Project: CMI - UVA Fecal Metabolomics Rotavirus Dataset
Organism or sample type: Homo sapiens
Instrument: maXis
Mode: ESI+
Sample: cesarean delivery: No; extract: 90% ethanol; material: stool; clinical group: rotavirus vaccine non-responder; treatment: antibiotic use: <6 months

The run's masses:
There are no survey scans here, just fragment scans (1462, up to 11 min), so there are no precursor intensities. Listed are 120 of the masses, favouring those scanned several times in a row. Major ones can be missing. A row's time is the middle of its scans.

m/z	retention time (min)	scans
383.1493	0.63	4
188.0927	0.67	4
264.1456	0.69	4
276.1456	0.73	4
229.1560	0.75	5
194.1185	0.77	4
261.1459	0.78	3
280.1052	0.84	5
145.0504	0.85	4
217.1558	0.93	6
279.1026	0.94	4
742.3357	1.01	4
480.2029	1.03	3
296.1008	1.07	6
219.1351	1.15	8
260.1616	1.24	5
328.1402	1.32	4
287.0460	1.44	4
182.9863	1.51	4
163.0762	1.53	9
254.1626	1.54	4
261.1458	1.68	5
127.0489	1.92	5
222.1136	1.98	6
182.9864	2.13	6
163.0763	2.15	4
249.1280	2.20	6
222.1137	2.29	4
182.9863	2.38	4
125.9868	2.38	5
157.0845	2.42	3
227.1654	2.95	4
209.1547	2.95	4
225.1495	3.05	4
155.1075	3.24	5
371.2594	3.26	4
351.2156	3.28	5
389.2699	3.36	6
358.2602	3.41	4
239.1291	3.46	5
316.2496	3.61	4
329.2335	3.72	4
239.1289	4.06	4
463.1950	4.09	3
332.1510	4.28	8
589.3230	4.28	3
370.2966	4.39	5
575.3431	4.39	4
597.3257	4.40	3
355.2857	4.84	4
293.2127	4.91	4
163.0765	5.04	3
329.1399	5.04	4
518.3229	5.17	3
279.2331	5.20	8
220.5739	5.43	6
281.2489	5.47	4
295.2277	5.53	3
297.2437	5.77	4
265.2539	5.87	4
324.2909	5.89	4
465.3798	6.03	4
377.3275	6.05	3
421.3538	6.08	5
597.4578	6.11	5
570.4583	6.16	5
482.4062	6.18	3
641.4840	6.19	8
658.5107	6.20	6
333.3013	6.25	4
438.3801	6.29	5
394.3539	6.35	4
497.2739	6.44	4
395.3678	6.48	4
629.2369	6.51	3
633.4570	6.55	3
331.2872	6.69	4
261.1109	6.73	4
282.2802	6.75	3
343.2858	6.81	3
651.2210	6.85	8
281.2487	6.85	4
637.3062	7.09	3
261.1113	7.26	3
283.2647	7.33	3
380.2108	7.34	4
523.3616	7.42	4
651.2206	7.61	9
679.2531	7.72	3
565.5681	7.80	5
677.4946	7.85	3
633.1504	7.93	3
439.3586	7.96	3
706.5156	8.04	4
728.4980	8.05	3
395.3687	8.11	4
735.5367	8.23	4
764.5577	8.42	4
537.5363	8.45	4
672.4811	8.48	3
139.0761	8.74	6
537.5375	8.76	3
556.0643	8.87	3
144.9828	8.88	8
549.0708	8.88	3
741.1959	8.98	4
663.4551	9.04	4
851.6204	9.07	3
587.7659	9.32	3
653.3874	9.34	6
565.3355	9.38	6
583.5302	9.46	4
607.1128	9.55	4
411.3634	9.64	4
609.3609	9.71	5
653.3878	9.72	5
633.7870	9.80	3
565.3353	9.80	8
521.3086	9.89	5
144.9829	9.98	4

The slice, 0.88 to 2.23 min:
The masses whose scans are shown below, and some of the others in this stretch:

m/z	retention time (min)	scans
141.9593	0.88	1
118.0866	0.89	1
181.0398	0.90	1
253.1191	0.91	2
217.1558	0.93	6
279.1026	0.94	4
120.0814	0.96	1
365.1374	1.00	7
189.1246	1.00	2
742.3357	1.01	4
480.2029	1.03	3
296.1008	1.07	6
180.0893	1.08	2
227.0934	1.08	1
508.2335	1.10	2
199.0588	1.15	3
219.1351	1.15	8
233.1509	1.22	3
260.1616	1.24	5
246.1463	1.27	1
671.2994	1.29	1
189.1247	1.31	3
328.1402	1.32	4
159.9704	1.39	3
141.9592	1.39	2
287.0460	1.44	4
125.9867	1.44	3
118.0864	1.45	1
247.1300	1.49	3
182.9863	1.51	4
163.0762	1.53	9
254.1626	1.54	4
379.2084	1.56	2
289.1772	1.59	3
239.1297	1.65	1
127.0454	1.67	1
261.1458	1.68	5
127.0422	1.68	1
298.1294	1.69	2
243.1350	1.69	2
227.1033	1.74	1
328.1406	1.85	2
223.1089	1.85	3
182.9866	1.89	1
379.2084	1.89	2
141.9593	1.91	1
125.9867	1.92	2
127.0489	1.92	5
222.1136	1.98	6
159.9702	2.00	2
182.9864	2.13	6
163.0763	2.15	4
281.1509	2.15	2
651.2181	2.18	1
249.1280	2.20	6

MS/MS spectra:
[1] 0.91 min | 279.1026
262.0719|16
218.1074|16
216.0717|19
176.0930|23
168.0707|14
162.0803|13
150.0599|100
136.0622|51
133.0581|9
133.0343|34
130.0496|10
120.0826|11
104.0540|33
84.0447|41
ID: Ion formula probably C10H19N2O5S+.

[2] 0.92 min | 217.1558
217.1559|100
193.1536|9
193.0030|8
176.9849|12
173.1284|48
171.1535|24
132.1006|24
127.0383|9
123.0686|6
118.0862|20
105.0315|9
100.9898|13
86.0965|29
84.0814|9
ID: Ion formula probably C10H21N2O3+.

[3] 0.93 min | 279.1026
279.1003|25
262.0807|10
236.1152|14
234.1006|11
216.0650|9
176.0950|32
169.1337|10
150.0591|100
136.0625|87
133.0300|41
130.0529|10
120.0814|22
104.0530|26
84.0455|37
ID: Tentatively gamma-Glutamylmethionine, CSCCC(NC(=O)CCC(N)C(=O)O)C(=O)O (C10H18N2O5S, [M+H]+). Confidence 0.63.
Annotated peaks:
- 84.0455 C4H6NO+ loss of C6H13NO4S
- 104.0530 C4H10NS+ loss of C6H9NO5
- 120.0814 C8H10N+
- 130.0529 C8H6N2+•
- 136.0625 C7H8N2O+•
- 150.0591 C5H12NO2S+ loss of C5H7NO3
- 169.1337 C9H17N2O+ loss of CH2O4S
- 176.0950 C10H12N2O+•
- 279.1003 C10H19N2O5S+ (precursor)
Candidates for C10H18N2O5S [M+H]+, with the chance of each:
- gamma-Glutamylmethionine, CSCCC(NC(=O)CCC(N)C(=O)O)C(=O)O (0.63)
- none of these (0.37)

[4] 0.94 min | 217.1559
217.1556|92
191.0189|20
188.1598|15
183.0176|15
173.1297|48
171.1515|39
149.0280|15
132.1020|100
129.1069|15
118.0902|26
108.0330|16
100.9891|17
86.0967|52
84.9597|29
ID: The ion is C10H21N2O3+.

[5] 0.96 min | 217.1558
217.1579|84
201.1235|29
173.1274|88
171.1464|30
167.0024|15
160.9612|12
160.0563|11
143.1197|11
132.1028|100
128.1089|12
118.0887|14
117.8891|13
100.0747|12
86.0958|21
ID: Fragments with one fitting formula: 132.1028 C6H14NO2+.

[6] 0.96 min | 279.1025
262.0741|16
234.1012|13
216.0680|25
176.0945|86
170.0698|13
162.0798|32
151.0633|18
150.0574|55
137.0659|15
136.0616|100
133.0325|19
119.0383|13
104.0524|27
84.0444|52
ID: [M+H]+ of C10H18N2O5S; a weak lead is gamma-Glutamylmethionine, CSCCC(NC(=O)CCC(N)C(=O)O)C(=O)O or something close to it. Confidence 0.58. Likely class: Carboxylic acids and derivatives.
Annotated peaks:
- 84.0444 C4H6NO+ loss of C6H13NO4S
- 104.0524 C4H10NS+ loss of C6H9NO5
- 133.0325 C5H9O2S+ loss of C5H10N2O3
- 136.0616 C4H10NO4+ loss of C6H9NOS
- 162.0798 C9H10N2O+•
- 170.0698 C7H10N2O3+•
- 176.0945 C10H12N2O+•
- 262.0741 C10H16NO5S+ loss of NH3
Candidates for C10H18N2O5S [M+H]+, with the chance of each:
- gamma-Glutamylmethionine, CSCCC(NC(=O)CCC(N)C(=O)O)C(=O)O (0.43)
- CCOC(=O)C(CS)NC(=O)CCC(N)C(=O)O (0.08)
- NC(CCC(=O)NC(CCCS)C(=O)O)C(=O)O (in silico) (0.05)
- none of these (0.44)

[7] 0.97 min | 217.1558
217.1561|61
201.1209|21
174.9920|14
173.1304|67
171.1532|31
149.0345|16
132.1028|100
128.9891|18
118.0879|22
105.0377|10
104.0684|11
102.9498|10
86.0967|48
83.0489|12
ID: C10H21N2O3+; most likely C10H20N2O3 as [M+H]+. No structure assigned.

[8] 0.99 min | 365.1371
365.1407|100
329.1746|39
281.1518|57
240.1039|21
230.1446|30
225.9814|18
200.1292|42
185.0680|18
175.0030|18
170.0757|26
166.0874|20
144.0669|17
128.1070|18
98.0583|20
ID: Fragments with one fitting formula: 128.1070 C7H14NO+.

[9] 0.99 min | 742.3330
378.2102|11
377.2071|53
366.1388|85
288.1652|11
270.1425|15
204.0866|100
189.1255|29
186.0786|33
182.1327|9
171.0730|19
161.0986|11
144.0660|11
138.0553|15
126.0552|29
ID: Fragments with one fitting formula: 144.0660 C6H10NO3+, 138.0553 C7H8NO2+, 126.0552 C6H8NO2+.

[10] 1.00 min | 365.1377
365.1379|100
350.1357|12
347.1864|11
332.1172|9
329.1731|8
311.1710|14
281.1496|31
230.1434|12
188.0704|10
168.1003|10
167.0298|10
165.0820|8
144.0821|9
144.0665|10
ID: Ion formula probably C20H22NaO5+. This scan alone may not settle the call.

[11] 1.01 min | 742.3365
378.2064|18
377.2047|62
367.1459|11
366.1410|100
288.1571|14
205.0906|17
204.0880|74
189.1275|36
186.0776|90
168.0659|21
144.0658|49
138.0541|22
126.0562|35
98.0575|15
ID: Fragments with one fitting formula: 168.0659 C8H10NO3+, 144.0658 C6H10NO3+.

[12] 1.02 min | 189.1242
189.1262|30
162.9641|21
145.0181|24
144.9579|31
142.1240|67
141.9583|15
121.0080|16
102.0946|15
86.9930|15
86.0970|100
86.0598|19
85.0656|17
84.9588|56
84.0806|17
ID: C8H17N2O3+; most likely C8H16N2O3 as [M+H]+. No structure assigned. Much of the strong signal is not assigned to this ion.

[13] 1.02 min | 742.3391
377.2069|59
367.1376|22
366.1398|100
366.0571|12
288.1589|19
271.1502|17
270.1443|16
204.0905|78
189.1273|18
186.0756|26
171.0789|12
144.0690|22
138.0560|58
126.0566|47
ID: Level 4: C39H44FN7O7 | [M+H]+.
Annotated peaks:
- 126.0566 C3H9FNO3+
- 204.0905 C6H11FN5O2+
- 270.1443 C10H18N6O3+•
- 288.1589 C10H19FN7O2+
- 366.1398 C24H17FN3+

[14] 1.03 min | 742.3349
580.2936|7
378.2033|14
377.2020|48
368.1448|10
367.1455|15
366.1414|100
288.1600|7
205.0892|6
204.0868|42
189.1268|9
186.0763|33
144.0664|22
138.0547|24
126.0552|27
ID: Fragments with one fitting formula: 144.0664 C6H10NO3+, 126.0552 C6H8NO2+.

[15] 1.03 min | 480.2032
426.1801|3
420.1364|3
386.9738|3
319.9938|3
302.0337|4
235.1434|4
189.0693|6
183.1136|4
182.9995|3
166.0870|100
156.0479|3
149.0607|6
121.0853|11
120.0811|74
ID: Fragments with one fitting formula: 166.0870 C9H12NO2+, 120.0811 C8H10N+. Possible markers: 120.0811 (phenylalanine immonium).

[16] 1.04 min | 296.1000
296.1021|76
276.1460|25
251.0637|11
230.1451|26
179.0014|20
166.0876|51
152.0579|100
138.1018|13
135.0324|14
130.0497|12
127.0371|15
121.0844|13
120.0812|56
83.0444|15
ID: Fragments with one fitting formula: 130.0497 C5H8NO3+, 120.0812 C8H10N+. Possible markers: 120.0812 (phenylalanine immonium).

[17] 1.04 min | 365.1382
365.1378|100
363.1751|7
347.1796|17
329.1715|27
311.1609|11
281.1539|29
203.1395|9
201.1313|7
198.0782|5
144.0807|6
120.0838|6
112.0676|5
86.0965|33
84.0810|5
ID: Fragments with one fitting formula: 144.0807 C10H10N+, 86.0965 C5H12N+, 84.0810 C5H10N+. Possible markers: 86.0965 (leucine or isoleucine immonium), 84.0810 (lysine or pipecolate immonium).

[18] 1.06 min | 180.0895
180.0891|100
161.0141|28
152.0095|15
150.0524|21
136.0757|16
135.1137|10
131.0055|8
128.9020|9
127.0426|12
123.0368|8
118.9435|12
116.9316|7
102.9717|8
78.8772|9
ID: Fragments with one fitting formula: 136.0757 C8H10NO+. Possible markers: 136.0757 (tyrosine immonium).

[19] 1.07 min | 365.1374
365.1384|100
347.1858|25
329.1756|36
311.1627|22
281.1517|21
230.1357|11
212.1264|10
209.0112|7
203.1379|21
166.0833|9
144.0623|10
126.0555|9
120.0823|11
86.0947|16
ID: Fragments with one fitting formula: 126.0555 C6H8NO2+.

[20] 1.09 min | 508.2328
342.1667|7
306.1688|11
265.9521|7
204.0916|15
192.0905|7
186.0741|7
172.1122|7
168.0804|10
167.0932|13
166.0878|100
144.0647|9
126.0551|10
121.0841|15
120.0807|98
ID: Fragments with one fitting formula: 172.1122 C12H14N+, 126.0551 C6H8NO2+, 120.0807 C8H10N+. Possible markers: 120.0807 (phenylalanine immonium).

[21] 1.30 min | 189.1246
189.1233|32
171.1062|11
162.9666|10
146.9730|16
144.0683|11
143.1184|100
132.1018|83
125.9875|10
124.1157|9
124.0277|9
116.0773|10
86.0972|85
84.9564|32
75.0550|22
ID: C8H17N2O3+; most likely C8H16N2O3 as [M+H]+. No structure assigned. Confidence 0.91. Likely class: Carboxylic acids and derivatives.
Annotated peaks:
- 75.0550 C2H7N2O+ loss of C6H10O2
- 86.0972 C5H12N+ loss of C3H5NO3
- 132.1018 C6H14NO2+ loss of C2H3NO
- 143.1184 C7H15N2O+ loss of CH2O2
- 189.1233 C8H17N2O3+ (precursor)
Candidates for C8H16N2O3 [M+H]+, with the chance of each:
- Gly-Leu, CC(C)CC(NC(=O)CN)C(=O)O (0.26)
- Gly-Ile, CCC(C)C(NC(=O)CN)C(=O)O (0.12)
- 3-methyl-2-(methylcarbamoylamino)pentanoic acid, CCC(C)C(NC(=O)NC)C(=O)O (0.04)
- none of these (0.58)

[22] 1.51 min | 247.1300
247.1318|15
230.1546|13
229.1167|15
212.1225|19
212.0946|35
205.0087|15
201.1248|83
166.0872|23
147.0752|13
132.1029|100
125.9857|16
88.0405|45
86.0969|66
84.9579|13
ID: C10H19N2O5+; most likely C10H18N2O5 as [M+H]+. No structure assigned. Confidence 0.81. Likely class: Carboxylic acids and derivatives.
Annotated peaks:
- 86.0969 C5H12N+ loss of C5H7NO5
- 88.0405 C3H6NO2+ loss of C7H13NO3
- 132.1029 C6H14NO2+ loss of C4H5NO3
- 166.0872 C9H12NO2+
- 201.1248 C9H17N2O3+ loss of CH2O2
- 247.1318 C10H19N2O5+ (precursor)
Candidates for C10H18N2O5 [M+H]+, with the chance of each:
- aspartylleucine, CC(C)CC(NC(=O)C(N)CC(=O)O)C(=O)O (0.15)
- Asp-Ile, CCC(C)C(NC(=O)C(N)CC(=O)O)C(=O)O (0.06)
- none of these (0.79)

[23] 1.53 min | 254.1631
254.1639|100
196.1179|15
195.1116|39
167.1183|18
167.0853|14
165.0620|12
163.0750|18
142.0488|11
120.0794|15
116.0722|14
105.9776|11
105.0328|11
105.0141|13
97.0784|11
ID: Fragments with one fitting formula: 167.1183 C9H15N2O+.

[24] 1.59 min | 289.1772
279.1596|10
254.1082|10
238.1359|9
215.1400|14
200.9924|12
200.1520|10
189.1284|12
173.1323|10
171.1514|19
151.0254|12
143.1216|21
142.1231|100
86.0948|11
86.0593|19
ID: Ion formula probably C13H25N2O5+. This scan alone may not settle the call. Confidence 0.79.
Annotated peaks:
- 86.0593 C4H8NO+
- 142.1231 C8H16NO+ loss of C5H9NO4
- 215.1400 C10H19N2O3+ loss of C3H6O2

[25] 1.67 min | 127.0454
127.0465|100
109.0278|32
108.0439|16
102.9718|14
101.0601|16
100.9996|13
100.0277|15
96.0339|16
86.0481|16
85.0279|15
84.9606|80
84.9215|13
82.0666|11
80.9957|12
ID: No confident match or formula.

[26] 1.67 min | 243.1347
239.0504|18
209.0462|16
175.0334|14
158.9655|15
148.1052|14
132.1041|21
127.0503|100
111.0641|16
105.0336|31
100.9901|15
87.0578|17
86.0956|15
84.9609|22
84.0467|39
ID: Ion formula probably C11H19N2O4+. Much of the strong signal is not assigned to this ion.

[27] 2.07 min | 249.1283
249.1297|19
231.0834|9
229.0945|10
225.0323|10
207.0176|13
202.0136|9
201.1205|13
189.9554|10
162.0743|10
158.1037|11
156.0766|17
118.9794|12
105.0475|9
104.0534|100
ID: Unassigned.

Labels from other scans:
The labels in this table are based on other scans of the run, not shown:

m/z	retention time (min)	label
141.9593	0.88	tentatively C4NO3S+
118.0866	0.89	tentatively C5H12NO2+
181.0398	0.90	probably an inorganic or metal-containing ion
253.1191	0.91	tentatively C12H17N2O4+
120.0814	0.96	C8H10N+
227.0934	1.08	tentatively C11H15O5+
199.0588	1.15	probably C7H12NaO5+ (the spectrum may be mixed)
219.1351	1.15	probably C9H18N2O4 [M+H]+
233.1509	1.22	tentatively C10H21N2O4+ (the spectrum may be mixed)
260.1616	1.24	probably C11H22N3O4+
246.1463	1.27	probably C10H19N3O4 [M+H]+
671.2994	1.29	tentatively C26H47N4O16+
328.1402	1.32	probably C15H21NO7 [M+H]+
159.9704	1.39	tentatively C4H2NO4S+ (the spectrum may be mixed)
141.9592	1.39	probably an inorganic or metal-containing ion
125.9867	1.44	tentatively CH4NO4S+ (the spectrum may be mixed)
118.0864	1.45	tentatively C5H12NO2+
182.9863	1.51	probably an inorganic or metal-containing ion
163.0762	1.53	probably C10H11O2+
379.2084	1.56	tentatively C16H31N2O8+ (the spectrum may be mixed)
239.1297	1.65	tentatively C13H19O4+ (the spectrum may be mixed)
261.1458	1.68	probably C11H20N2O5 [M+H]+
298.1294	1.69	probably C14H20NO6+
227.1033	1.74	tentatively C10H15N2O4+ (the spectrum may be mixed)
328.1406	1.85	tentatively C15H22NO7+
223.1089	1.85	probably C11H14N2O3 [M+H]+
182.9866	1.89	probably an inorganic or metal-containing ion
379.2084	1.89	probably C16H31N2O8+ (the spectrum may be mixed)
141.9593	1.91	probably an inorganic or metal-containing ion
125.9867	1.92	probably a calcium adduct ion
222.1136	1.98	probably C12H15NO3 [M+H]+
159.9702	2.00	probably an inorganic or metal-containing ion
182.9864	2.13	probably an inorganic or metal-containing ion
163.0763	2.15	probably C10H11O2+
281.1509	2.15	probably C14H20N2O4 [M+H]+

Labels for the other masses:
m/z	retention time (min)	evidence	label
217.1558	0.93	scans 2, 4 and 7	probably C10H20N2O3 [M+H]+
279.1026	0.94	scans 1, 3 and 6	tentatively gamma-Glutamylmethionine, C10H18N2O5S [M+H]+
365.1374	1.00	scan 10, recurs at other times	tentatively C20H22NaO5+ (perhaps background, or a peak's tail)
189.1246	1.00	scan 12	probably C8H16N2O3 [M+H]+ (the spectrum may be mixed)
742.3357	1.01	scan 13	probably C39H44FN7O7 [M+H]+
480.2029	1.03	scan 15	unknown
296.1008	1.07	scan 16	unknown
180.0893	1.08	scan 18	unknown
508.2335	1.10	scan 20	unknown
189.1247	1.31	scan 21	probably C8H16N2O3 [M+H]+
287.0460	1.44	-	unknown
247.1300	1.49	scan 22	probably C10H18N2O5 [M+H]+
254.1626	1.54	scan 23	unknown
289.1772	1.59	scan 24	tentatively C13H25N2O5+
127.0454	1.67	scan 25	unknown
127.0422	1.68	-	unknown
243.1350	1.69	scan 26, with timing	probably [M+H-H2O]+ of the molecule that gives 261.1458 (C11H20N2O5)
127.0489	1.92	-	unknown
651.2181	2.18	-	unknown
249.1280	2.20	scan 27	unknown

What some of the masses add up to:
- At 1.68 min, 2 masses probably come from one molecule, C11H20N2O5: 261.1458 [M+H]+ and 243.1350 [M+H-H2O]+.